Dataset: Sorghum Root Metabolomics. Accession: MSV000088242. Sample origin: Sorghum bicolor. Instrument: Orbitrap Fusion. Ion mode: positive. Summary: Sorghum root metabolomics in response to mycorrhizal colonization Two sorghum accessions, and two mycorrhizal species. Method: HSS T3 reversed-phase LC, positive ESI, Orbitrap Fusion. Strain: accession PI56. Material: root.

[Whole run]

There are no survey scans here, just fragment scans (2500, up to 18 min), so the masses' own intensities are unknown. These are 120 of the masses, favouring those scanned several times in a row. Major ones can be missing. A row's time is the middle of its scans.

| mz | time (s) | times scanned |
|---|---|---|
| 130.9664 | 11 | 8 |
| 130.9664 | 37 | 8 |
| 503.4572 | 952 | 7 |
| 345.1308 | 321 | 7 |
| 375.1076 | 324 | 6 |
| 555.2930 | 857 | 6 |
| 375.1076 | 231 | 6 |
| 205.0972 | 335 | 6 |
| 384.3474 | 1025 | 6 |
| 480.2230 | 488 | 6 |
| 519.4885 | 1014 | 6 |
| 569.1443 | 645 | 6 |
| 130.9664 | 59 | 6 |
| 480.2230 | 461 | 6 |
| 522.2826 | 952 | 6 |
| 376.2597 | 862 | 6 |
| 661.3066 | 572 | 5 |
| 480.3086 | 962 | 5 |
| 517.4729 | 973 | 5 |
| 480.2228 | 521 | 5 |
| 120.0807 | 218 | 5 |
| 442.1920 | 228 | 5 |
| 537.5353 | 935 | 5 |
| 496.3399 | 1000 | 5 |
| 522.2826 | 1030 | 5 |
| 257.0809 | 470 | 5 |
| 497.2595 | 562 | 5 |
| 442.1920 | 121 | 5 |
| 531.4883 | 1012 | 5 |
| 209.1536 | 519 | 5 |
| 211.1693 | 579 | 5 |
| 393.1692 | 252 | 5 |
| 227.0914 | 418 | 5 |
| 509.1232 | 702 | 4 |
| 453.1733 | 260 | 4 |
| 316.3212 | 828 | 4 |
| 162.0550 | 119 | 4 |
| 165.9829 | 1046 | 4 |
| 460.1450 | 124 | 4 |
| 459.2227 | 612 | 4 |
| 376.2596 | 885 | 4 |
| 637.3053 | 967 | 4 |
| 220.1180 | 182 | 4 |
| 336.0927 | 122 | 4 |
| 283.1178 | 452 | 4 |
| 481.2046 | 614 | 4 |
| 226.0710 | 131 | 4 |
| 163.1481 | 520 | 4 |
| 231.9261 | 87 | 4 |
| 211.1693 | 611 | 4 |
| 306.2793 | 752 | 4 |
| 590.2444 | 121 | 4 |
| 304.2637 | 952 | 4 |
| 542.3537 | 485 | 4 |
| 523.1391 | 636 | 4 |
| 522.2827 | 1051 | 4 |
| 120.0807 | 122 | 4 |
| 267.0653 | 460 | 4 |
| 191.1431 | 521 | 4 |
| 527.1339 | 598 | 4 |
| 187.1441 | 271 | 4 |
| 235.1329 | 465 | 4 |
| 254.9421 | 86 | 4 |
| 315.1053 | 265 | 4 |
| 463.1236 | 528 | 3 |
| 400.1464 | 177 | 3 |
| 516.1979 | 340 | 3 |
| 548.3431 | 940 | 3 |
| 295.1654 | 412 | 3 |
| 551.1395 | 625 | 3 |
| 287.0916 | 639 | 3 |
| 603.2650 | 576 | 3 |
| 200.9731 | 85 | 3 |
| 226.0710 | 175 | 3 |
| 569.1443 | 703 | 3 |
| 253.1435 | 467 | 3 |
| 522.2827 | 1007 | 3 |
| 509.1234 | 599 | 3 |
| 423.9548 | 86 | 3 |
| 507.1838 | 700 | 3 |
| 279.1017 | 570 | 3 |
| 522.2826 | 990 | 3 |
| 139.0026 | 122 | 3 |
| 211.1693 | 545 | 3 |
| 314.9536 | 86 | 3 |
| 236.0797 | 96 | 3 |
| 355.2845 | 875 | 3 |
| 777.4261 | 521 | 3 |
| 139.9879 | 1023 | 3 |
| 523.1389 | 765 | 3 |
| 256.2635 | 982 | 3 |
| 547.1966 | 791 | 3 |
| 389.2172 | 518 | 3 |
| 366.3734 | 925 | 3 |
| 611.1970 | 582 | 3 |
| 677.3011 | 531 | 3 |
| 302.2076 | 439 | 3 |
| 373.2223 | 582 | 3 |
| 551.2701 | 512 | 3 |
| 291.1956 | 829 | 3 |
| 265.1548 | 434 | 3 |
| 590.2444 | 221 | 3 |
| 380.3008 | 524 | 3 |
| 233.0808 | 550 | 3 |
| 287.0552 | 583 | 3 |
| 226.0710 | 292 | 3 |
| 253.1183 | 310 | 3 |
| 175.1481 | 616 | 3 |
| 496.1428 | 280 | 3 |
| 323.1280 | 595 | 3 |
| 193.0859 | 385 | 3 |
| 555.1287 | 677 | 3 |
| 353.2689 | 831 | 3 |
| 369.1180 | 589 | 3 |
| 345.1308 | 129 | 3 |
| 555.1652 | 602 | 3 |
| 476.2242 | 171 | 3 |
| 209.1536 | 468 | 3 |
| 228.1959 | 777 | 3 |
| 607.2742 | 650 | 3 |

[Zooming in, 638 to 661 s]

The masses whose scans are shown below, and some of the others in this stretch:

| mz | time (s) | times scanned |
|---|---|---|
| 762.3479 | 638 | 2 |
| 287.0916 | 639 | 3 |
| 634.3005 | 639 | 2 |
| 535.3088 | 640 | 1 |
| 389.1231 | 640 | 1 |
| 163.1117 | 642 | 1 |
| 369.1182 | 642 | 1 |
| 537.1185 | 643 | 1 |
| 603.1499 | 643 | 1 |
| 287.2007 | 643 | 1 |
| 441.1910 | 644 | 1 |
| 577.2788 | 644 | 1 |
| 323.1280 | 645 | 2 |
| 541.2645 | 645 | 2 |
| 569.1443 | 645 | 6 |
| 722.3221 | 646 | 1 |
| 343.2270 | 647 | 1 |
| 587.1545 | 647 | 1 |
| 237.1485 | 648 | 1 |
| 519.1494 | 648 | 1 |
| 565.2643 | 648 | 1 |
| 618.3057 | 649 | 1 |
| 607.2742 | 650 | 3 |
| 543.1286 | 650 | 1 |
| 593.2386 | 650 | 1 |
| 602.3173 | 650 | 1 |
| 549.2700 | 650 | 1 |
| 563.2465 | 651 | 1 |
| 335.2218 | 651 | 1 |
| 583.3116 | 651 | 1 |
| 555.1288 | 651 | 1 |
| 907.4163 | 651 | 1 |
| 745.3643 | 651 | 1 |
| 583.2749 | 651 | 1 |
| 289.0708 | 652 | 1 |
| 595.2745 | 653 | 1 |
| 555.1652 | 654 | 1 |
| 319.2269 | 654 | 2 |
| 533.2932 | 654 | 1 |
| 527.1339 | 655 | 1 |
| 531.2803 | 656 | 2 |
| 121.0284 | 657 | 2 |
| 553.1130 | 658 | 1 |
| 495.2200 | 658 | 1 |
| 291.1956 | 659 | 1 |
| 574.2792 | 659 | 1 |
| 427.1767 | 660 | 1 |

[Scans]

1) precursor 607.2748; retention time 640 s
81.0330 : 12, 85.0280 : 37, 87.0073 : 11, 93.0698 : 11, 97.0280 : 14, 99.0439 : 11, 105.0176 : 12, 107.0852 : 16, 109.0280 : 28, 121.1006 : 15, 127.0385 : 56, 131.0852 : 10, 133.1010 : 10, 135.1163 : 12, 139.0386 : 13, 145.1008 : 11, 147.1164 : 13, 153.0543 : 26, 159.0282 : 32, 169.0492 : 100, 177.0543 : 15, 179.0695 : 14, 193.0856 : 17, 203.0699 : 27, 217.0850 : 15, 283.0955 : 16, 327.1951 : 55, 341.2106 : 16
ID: Tentative composition C31H43O12+. Estimated probability 0.57.
Peak assignments: 81.0330: C5H5O+ | 85.0280: C4H5O2+ | 87.0073: C3H3O3+ | 93.0698: C7H9+ | 97.0280: C5H5O2+ | 99.0439: C5H7O2+ | 105.0176: C3H5O4+ | 107.0852: C8H11+ | 109.0280: C6H5O2+ | 121.1006: C9H13+ | 127.0385: C6H7O3+ | 131.0852: C10H11+ | 133.1010: C10H13+ | 135.1163: C10H15+ | 139.0386: C7H7O3+ | 145.1008: C11H13+ | 147.1164: C11H15+ | 153.0543: C8H9O3+ | 159.0282: C6H7O5+ | 169.0492: C8H9O4+ | 177.0543: C10H9O3+ | 179.0695: C10H11O3+ | 193.0856: C11H13O3+ | 203.0699: C12H11O3+ | 217.0850: C13H13O3+ | 283.0955: C17H15O4+ | 327.1951: C21H27O3+ | 341.2106: C22H29O3+

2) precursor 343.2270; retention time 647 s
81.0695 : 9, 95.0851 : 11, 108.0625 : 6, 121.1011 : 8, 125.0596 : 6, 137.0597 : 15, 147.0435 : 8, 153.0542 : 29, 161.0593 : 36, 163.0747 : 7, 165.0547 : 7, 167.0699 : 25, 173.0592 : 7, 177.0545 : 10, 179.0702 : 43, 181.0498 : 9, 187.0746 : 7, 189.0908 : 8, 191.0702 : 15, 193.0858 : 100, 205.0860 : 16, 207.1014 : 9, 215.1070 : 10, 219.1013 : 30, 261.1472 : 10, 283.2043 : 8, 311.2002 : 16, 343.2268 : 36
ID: Composition C22H31O3+; not identified further. Estimated probability 0.98.
Possible structures for C22H30O3 [M+H]+ (probability): Trichothecrotocin J, COc1cc2c(cc1O)C=CC(C)(CCC=C(C)CCC=C(C)C)O2 (0.09) | 20-Methoxypuupehenone, COC1=CC2=CC3C(C)(CCC4C(C)(C)CCCC43C)OC2=CC1=O (0.05) | COC1=CC(=O)C2=C(CC3C2(C)CCC2C(C)(C)CCCC23C)C1=O (0.03) | other (0.83)
Peak assignments: 81.0695: C6H9+ | 95.0851: C7H11+ | 121.1011: C9H13+ | 125.0596: C7H9O2+ | 137.0597: C8H9O2+ | 147.0435: C9H7O2+ | 153.0542: C8H9O3+ | 161.0593: C10H9O2+ | 163.0747: C10H11O2+ | 165.0547: C9H9O3+ | 167.0699: C9H11O3+ | 173.0592: C11H9O2+ | 177.0545: C10H9O3+ | 179.0702: C10H11O3+ | 187.0746: C12H11O2+ | 189.0908: C12H13O2+ | 191.0702: C11H11O3+ | 193.0858: C11H13O3+ | 205.0860: C12H13O3+ | 207.1014: C12H15O3+ | 215.1070: C14H15O2+ | 219.1013: C13H15O3+ | 261.1472: C16H21O3+ (loss of C6H10) | 283.2043: C20H27O+ (loss of C2H4O2) | 311.2002: C21H27O2+ (loss of CH4O) | 343.2268: C22H31O3+ (precursor)

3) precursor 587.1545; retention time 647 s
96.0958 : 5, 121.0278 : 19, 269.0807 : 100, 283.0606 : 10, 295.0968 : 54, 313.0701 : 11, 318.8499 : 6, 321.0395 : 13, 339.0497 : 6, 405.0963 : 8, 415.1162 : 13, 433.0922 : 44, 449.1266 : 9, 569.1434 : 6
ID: Tentative composition C32H27O11+. This ion alone may not settle the call. Estimated probability 0.59.
Peak assignments: 121.0278: C7H5O2+ | 269.0807: C16H13O4+ | 313.0701: C17H13O6+ | 339.0497: C18H11O7+ | 405.0963: C23H17O7+ | 415.1162: C25H19O6+ | 569.1434: C32H25O10+ (loss of H2O)

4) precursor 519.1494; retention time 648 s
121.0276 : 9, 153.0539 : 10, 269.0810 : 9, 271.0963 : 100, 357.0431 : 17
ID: Tentatively 6'-Malonyl-3-Glu Medicarpin (NMR), COc1ccc2c(c1)OC1c3ccc(OC4OC(COC(=O)CC(=O)O)C(O)C(O)C4O)cc3OCC21 or a related isomer (C25H26O12, [M+H]+). Estimated probability 0.52. Class: Isoflavonoids.
Peak assignments: 121.0276: C7H5O2+ | 153.0539: C8H9O3+ | 269.0810: C16H13O4+ | 271.0963: C16H15O4+

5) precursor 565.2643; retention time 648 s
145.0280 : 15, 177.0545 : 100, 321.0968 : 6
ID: Tentative composition C29H41O11+. This ion alone may not settle the call. Estimated probability 0.90.
Peak assignments: 145.0280: C9H5O2+ | 177.0545: C10H9O3+ | 321.0968: C16H17O7+

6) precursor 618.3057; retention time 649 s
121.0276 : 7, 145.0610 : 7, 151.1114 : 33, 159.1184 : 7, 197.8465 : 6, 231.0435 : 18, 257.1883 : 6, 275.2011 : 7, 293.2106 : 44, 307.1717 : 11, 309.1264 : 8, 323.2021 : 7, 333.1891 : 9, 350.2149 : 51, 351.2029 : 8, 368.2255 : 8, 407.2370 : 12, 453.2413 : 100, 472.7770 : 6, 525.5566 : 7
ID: C28H48N3O10S+; most likely C28H47N3O10S as [M+H]+. No structure assigned. Estimated probability 0.73.
Peak assignments: 121.0276: C7H5O2+ | 145.0610: C5H9N2O3+ | 151.1114: C10H15O+ | 293.2106: C18H29O3+ | 307.1717: C18H27O2S+ | 323.2021: C19H31O2S+ | 333.1891: C16H29O7+ | 407.2370: C18H35N2O8+ | 453.2413: C23H37N2O5S+

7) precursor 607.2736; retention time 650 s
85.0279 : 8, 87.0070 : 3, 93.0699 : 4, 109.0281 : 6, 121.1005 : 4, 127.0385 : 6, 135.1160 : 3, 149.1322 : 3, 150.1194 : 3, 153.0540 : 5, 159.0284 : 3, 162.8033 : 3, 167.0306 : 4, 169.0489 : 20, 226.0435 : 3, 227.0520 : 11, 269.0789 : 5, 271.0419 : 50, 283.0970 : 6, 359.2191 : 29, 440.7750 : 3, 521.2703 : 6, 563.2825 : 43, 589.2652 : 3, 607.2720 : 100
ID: C29H44NaO12+; most likely C29H44O12 as [M+Na]+. No structure assigned. Estimated probability 0.94. Class: Prenol lipids.
Peak assignments: 85.0279: C4H5O2+ | 87.0070: C3H3O3+ | 93.0699: C7H9+ | 109.0281: C6H5O2+ | 121.1005: C9H13+ | 127.0385: C6H7O3+ | 135.1160: C10H15+ | 149.1322: C11H17+ | 153.0540: C8H9O3+ | 159.0284: C6H7O5+ | 167.0306: C6H8NaO4+ | 169.0489: C8H9O4+ | 227.0520: C8H12NaO6+ | 271.0419: C9H12NaO8+ | 359.2191: C20H32NaO4+ | 521.2703: C26H42NaO9+ (loss of C3H2O3) | 563.2825: C28H44NaO10+ (loss of CO2) | 607.2720: C29H44NaO12+ (precursor)

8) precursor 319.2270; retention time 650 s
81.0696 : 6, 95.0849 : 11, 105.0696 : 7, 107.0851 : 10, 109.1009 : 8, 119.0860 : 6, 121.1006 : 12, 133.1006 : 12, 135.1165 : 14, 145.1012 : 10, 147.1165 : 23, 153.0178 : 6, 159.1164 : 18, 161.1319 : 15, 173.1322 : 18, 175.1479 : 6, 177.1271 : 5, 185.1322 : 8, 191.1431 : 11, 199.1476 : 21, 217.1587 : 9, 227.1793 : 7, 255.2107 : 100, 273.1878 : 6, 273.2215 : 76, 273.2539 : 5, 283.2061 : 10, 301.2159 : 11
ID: C20H31O3+; most likely C20H30O3 as [M+H]+. No structure assigned. Estimated probability 0.75.
Possible structures for C20H30O3 [M+H]+ (probability): Isosteviol, CC12CCC3C(CCC4C(C)(C(=O)O)CCCC34C)(CC1=O)C2 (0.12) | Steviol, C=C1CC23CCC4C(C)(C(=O)O)CCCC4(C)C2CCC1(O)C3 (0.04) | other (0.84)
Peak assignments: 81.0696: C6H9+ | 95.0849: C7H11+ | 105.0696: C8H9+ | 107.0851: C8H11+ | 109.1009: C8H13+ | 119.0860: C9H11+ | 121.1006: C9H13+ | 133.1006: C10H13+ | 135.1165: C10H15+ | 145.1012: C11H13+ | 147.1165: C11H15+ | 159.1164: C12H15+ | 161.1319: C12H17+ | 173.1322: C13H17+ | 175.1479: C13H19+ | 177.1271: C12H17O+ | 185.1322: C14H17+ | 191.1431: C13H19O+ | 199.1476: C15H19+ | 217.1587: C15H21O+ | 227.1793: C17H23+ (loss of C3H8O3) | 255.2107: C19H27+ (loss of CH2O2 + H2O) | 273.2215: C19H29O+ (loss of CH2O2) | 301.2159: C20H29O2+ (loss of H2O)

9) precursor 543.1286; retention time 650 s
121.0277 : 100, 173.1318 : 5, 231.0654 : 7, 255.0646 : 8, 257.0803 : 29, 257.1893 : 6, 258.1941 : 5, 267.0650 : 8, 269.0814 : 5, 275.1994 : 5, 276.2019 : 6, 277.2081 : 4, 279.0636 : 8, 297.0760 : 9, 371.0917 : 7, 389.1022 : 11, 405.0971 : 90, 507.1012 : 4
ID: Tentative composition C30H23O10+. Estimated probability 0.83.
Peak assignments: 121.0277: C7H5O2+ | 231.0654: C13H11O4+ | 255.0646: C15H11O4+ | 257.0803: C15H13O4+ | 267.0650: C16H11O4+ | 279.0636: C17H11O4+

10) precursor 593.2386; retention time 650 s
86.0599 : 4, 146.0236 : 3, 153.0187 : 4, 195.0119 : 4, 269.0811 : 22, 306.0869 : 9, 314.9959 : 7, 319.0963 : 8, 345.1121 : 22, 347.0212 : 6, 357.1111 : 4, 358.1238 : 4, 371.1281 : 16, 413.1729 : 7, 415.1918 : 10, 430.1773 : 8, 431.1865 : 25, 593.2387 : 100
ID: Precursor loses C6H12O6 to 413.1729. Low-mass fragments fit 86.0599 C4H8NO+.

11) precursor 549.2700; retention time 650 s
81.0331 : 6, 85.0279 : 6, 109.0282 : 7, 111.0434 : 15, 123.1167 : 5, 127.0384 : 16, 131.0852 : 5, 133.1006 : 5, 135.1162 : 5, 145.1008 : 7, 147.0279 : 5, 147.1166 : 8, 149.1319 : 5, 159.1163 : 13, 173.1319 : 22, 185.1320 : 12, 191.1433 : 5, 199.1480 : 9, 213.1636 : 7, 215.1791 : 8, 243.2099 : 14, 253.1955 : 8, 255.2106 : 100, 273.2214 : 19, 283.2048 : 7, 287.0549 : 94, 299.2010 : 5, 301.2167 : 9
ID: Tentative composition C29H41O10+. Estimated probability 0.80.
Peak assignments: 81.0331: C5H5O+ | 85.0279: C4H5O2+ | 109.0282: C6H5O2+ | 111.0434: C6H7O2+ | 123.1167: C9H15+ | 127.0384: C6H7O3+ | 131.0852: C10H11+ | 133.1006: C10H13+ | 135.1162: C10H15+ | 145.1008: C11H13+ | 147.0279: C5H7O5+ | 147.1166: C11H15+ | 149.1319: C11H17+ | 159.1163: C12H15+ | 173.1319: C13H17+ | 185.1320: C14H17+ | 191.1433: C13H19O+ | 199.1480: C15H19+ | 213.1636: C16H21+ | 215.1791: C16H23+ | 243.2099: C18H27+ | 255.2106: C19H27+ | 273.2214: C19H29O+ | 283.2048: C20H27O+ | 287.0549: C15H11O6+

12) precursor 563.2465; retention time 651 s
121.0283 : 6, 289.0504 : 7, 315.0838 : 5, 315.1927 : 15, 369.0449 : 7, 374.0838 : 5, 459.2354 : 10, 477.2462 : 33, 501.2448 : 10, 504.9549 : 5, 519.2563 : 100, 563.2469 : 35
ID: C27H40NaO11+; most likely C27H40O11 as [M+Na]+. No structure assigned. Estimated probability 0.92.
Peak assignments: 121.0283: C7H5O2+ | 315.0838: C15H16NaO6+ | 315.1927: C18H28NaO3+ | 477.2462: C26H37O8+ (loss of CH3NaO3) | 501.2448: C26H38NaO8+ (loss of CH2O3) | 519.2563: C26H40NaO9+ (loss of CO2) | 563.2469: C27H40NaO11+ (precursor)

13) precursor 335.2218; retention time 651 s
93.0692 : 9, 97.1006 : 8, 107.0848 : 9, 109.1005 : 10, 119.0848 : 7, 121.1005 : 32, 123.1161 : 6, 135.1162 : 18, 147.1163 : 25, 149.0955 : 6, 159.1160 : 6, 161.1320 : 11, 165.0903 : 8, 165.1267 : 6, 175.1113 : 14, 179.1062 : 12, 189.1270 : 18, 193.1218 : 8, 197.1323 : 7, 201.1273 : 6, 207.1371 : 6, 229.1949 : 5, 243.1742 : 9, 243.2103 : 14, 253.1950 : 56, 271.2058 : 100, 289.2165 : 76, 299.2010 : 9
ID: C20H31O4+; most likely C20H30O4 as [M+H]+. No structure assigned. Estimated probability 0.91.
Possible structures for C20H30O4 [M+H]+ (probability): C=CC1(C)CC(O)C2(CCC3C(C)(C(=O)O)CCCC3(C)C2=O)C1 (0.11) | 8alpha-8-Hydroxy-12-oxo-13-abieten-18-oic acid, CC(C)C1=CC2(O)CCC3C(C)(C(=O)O)CCCC3(C)C2CC1=O (0.05) | CC1C(=O)C23CCC4C(C)(C(=O)O)CCCC4(C)C2(O)CCC1C3 (0.04) | other (0.80)
Peak assignments: 93.0692: C7H9+ | 97.1006: C7H13+ | 107.0848: C8H11+ | 109.1005: C8H13+ | 119.0848: C9H11+ | 121.1005: C9H13+ | 123.1161: C9H15+ | 135.1162: C10H15+ | 147.1163: C11H15+ | 149.0955: C10H13O+ | 159.1160: C12H15+ | 161.1320: C12H17+ | 165.0903: C10H13O2+ | 165.1267: C11H17O+ | 175.1113: C12H15O+ | 179.1062: C11H15O2+ | 189.1270: C13H17O+ | 193.1218: C12H17O2+ | 201.1273: C14H17O+ | 207.1371: C13H19O2+ | 229.1949: C17H25+ | 243.1742: C17H23O+ (loss of C3H8O3) | 243.2103: C18H27+ (loss of C2H4O4) | 253.1950: C19H25+ | 271.2058: C19H27O+ (loss of CH2O2 + H2O)

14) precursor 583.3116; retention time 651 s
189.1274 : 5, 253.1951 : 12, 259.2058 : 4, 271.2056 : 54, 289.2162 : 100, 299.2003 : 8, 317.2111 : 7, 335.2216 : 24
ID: Composition C30H47O11+; not identified further. Estimated probability 1.00.
Peak assignments: 189.1274: C13H17O+ | 253.1951: C19H25+ | 259.2058: C18H27O+ | 271.2056: C19H27O+ | 289.2162: C19H29O2+ | 299.2003: C20H27O2+ | 317.2111: C20H29O3+ | 335.2216: C20H31O4+

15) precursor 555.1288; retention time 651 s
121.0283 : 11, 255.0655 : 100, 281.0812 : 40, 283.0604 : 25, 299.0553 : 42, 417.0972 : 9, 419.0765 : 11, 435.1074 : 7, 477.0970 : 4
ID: Tentative composition C31H23O10+. This ion alone may not settle the call.

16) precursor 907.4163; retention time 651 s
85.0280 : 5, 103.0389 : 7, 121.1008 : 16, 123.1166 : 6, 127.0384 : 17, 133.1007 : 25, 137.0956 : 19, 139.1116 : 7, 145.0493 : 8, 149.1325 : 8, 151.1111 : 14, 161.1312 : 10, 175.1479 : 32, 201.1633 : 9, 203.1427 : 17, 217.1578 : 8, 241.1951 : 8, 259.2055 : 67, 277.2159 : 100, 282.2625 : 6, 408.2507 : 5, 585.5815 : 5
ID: Low-mass fragments fit 151.1111 C10H15O+, 145.0493 C6H9O4+, 139.1116 C9H15O+, 137.0956 C9H13O+, 133.1007 C10H13+, 127.0384 C6H7O3+, 123.1166 C9H15+, 121.1008 C9H13+, 103.0389 C4H7O3+, 85.0280 C4H5O2+.

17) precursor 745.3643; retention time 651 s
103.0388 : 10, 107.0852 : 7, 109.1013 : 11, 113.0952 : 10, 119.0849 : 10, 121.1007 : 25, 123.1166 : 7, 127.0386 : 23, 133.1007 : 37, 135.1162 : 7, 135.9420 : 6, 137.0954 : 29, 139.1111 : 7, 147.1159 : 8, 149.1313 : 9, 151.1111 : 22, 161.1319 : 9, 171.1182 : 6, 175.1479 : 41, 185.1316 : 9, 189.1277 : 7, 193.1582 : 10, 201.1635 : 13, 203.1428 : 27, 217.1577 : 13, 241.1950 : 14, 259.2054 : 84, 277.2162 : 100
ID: Tentative composition C36H57O16+. Estimated probability 0.69.
Peak assignments: 103.0388: C4H7O3+ | 107.0852: C8H11+ | 109.1013: C8H13+ | 113.0952: C7H13O+ | 119.0849: C9H11+ | 121.1007: C9H13+ | 123.1166: C9H15+ | 127.0386: C6H7O3+ | 133.1007: C10H13+ | 135.1162: C10H15+ | 137.0954: C9H13O+ | 139.1111: C9H15O+ | 147.1159: C11H15+ | 149.1313: C11H17+ | 151.1111: C10H15O+ | 161.1319: C12H17+ | 175.1479: C13H19+ | 185.1316: C14H17+ | 189.1277: C13H17O+ | 193.1582: C13H21O+ | 201.1635: C15H21+ | 203.1428: C14H19O+ | 217.1577: C15H21O+ | 241.1950: C18H25+ | 259.2054: C18H27O+ | 277.2162: C18H29O2+

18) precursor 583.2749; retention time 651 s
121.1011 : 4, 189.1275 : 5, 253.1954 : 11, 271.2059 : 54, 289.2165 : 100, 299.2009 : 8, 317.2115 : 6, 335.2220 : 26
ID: C29H43O12+; most likely C29H42O12 as [M+H]+. No structure assigned.

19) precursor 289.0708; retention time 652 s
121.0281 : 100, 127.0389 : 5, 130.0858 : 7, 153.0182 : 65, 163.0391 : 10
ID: C15H13O6+; most likely C15H12O6 as [M+H]+. No structure assigned. Estimated probability 0.98.
Possible structures for C15H12O6 [M+H]+ (probability): 2,4,4',6-tetrahydroxydibenzoylmethane, O=C(CC(=O)c1c(O)cc(O)cc1O)c1ccc(O)cc1 (0.13) | O=C1C=C(O)C2=C(O)CC(O)(c3ccc(O)cc3)OC2=C1 (0.13) | other (0.74)
Peak assignments: 121.0281: C7H5O2+ | 127.0389: C6H7O3+ | 153.0182: C7H5O4+ | 163.0391: C9H7O3+

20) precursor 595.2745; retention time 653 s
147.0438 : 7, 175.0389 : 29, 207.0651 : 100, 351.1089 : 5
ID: Composition C30H43O12+; not identified further. Estimated probability 0.99.
Peak assignments: 147.0438: C9H7O2+ | 175.0389: C10H7O3+ | 207.0651: C11H11O4+

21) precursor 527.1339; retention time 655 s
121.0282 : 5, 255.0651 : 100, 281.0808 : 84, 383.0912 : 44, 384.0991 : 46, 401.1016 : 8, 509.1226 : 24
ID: Tentative composition C30H23O9+. Estimated probability 0.80.
Peak assignments: 121.0282: C7H5O2+ | 255.0651: C15H11O4+ | 281.0808: C17H13O4+ | 383.0912: C24H15O5+ | 384.0991: C24H16O5+• | 401.1016: C24H17O6+ | 509.1226: C30H21O8+ (loss of H2O)

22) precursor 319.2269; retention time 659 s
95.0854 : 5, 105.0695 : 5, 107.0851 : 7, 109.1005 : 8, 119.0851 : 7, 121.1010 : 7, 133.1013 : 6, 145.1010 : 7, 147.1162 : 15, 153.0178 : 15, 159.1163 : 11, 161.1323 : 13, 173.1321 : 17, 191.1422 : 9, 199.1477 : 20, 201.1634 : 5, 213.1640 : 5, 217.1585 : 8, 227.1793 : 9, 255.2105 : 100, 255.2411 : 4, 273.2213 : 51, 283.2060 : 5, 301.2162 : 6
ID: Composition C20H31O3+; not identified further. Estimated probability 1.00.
Peak assignments: 95.0854: C7H11+ | 105.0695: C8H9+ | 107.0851: C8H11+ | 109.1005: C8H13+ | 119.0851: C9H11+ | 121.1010: C9H13+ | 133.1013: C10H13+ | 145.1010: C11H13+ | 147.1162: C11H15+ | 159.1163: C12H15+ | 161.1323: C12H17+ | 173.1321: C13H17+ | 191.1422: C13H19O+ | 199.1477: C15H19+ | 201.1634: C15H21+ | 213.1640: C16H21+ | 217.1585: C15H21O+ | 227.1793: C17H23+ (loss of C3H8O3) | 255.2105: C19H27+ (loss of CH2O2 + H2O) | 273.2213: C19H29O+ (loss of CH2O2) | 301.2162: C20H29O2+ (loss of H2O)

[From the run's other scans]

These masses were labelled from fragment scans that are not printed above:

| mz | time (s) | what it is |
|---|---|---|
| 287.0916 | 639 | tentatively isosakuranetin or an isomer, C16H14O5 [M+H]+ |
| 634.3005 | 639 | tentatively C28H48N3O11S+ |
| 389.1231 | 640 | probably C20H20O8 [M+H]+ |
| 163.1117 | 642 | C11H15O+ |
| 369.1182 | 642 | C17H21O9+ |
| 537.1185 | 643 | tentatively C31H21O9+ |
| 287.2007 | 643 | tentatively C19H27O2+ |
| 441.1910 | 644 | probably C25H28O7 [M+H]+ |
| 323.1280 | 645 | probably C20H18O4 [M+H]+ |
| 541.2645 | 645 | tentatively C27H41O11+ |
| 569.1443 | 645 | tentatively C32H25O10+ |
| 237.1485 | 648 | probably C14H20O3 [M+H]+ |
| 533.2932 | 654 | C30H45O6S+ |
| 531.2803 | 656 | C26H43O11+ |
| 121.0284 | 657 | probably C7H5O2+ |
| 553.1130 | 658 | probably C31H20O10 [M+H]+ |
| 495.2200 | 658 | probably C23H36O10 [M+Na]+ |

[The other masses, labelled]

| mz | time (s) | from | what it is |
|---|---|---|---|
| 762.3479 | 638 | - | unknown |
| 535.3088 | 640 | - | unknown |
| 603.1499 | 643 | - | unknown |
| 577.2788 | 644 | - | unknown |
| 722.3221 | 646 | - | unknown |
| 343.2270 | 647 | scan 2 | C22H31O3+ |
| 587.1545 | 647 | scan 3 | tentatively C32H27O11+ |
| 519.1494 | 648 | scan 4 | tentatively 6'-Malonyl-3-Glu Medicarpin (NMR) or an isomer, C25H26O12 [M+H]+ |
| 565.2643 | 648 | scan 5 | tentatively C29H41O11+ |
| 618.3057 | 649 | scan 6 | probably C28H47N3O10S [M+H]+ |
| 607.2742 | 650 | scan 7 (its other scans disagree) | probably C29H44O12 [M+Na]+ |
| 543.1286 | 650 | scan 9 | tentatively C30H23O10+ |
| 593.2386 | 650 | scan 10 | unknown |
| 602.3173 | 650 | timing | probably [M+NH4]+ of the molecule that gives 607.2742 (C29H44O12) |
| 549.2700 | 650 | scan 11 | tentatively C29H41O10+ |
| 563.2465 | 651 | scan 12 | probably C27H40O11 [M+Na]+ |
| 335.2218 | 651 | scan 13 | probably C20H30O4 [M+H]+ |
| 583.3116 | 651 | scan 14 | C30H47O11+ |
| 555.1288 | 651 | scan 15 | tentatively C31H23O10+ |
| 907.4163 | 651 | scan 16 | unknown |
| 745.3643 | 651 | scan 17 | tentatively C36H57O16+ |
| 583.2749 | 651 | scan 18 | probably C29H42O12 [M+H]+ |
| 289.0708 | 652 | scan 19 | probably C15H12O6 [M+H]+ |
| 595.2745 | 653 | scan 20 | C30H43O12+ |
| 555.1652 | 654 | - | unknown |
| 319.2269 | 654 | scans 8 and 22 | probably C20H30O3 [M+H]+ |
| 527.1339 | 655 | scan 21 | tentatively C30H23O9+ |
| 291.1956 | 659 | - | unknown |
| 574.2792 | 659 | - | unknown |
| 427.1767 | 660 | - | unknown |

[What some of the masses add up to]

- At 650 s, 2 masses probably come from one molecule, C29H44O12: 607.2742 [M+Na]+ and 602.3173 [M+NH4]+.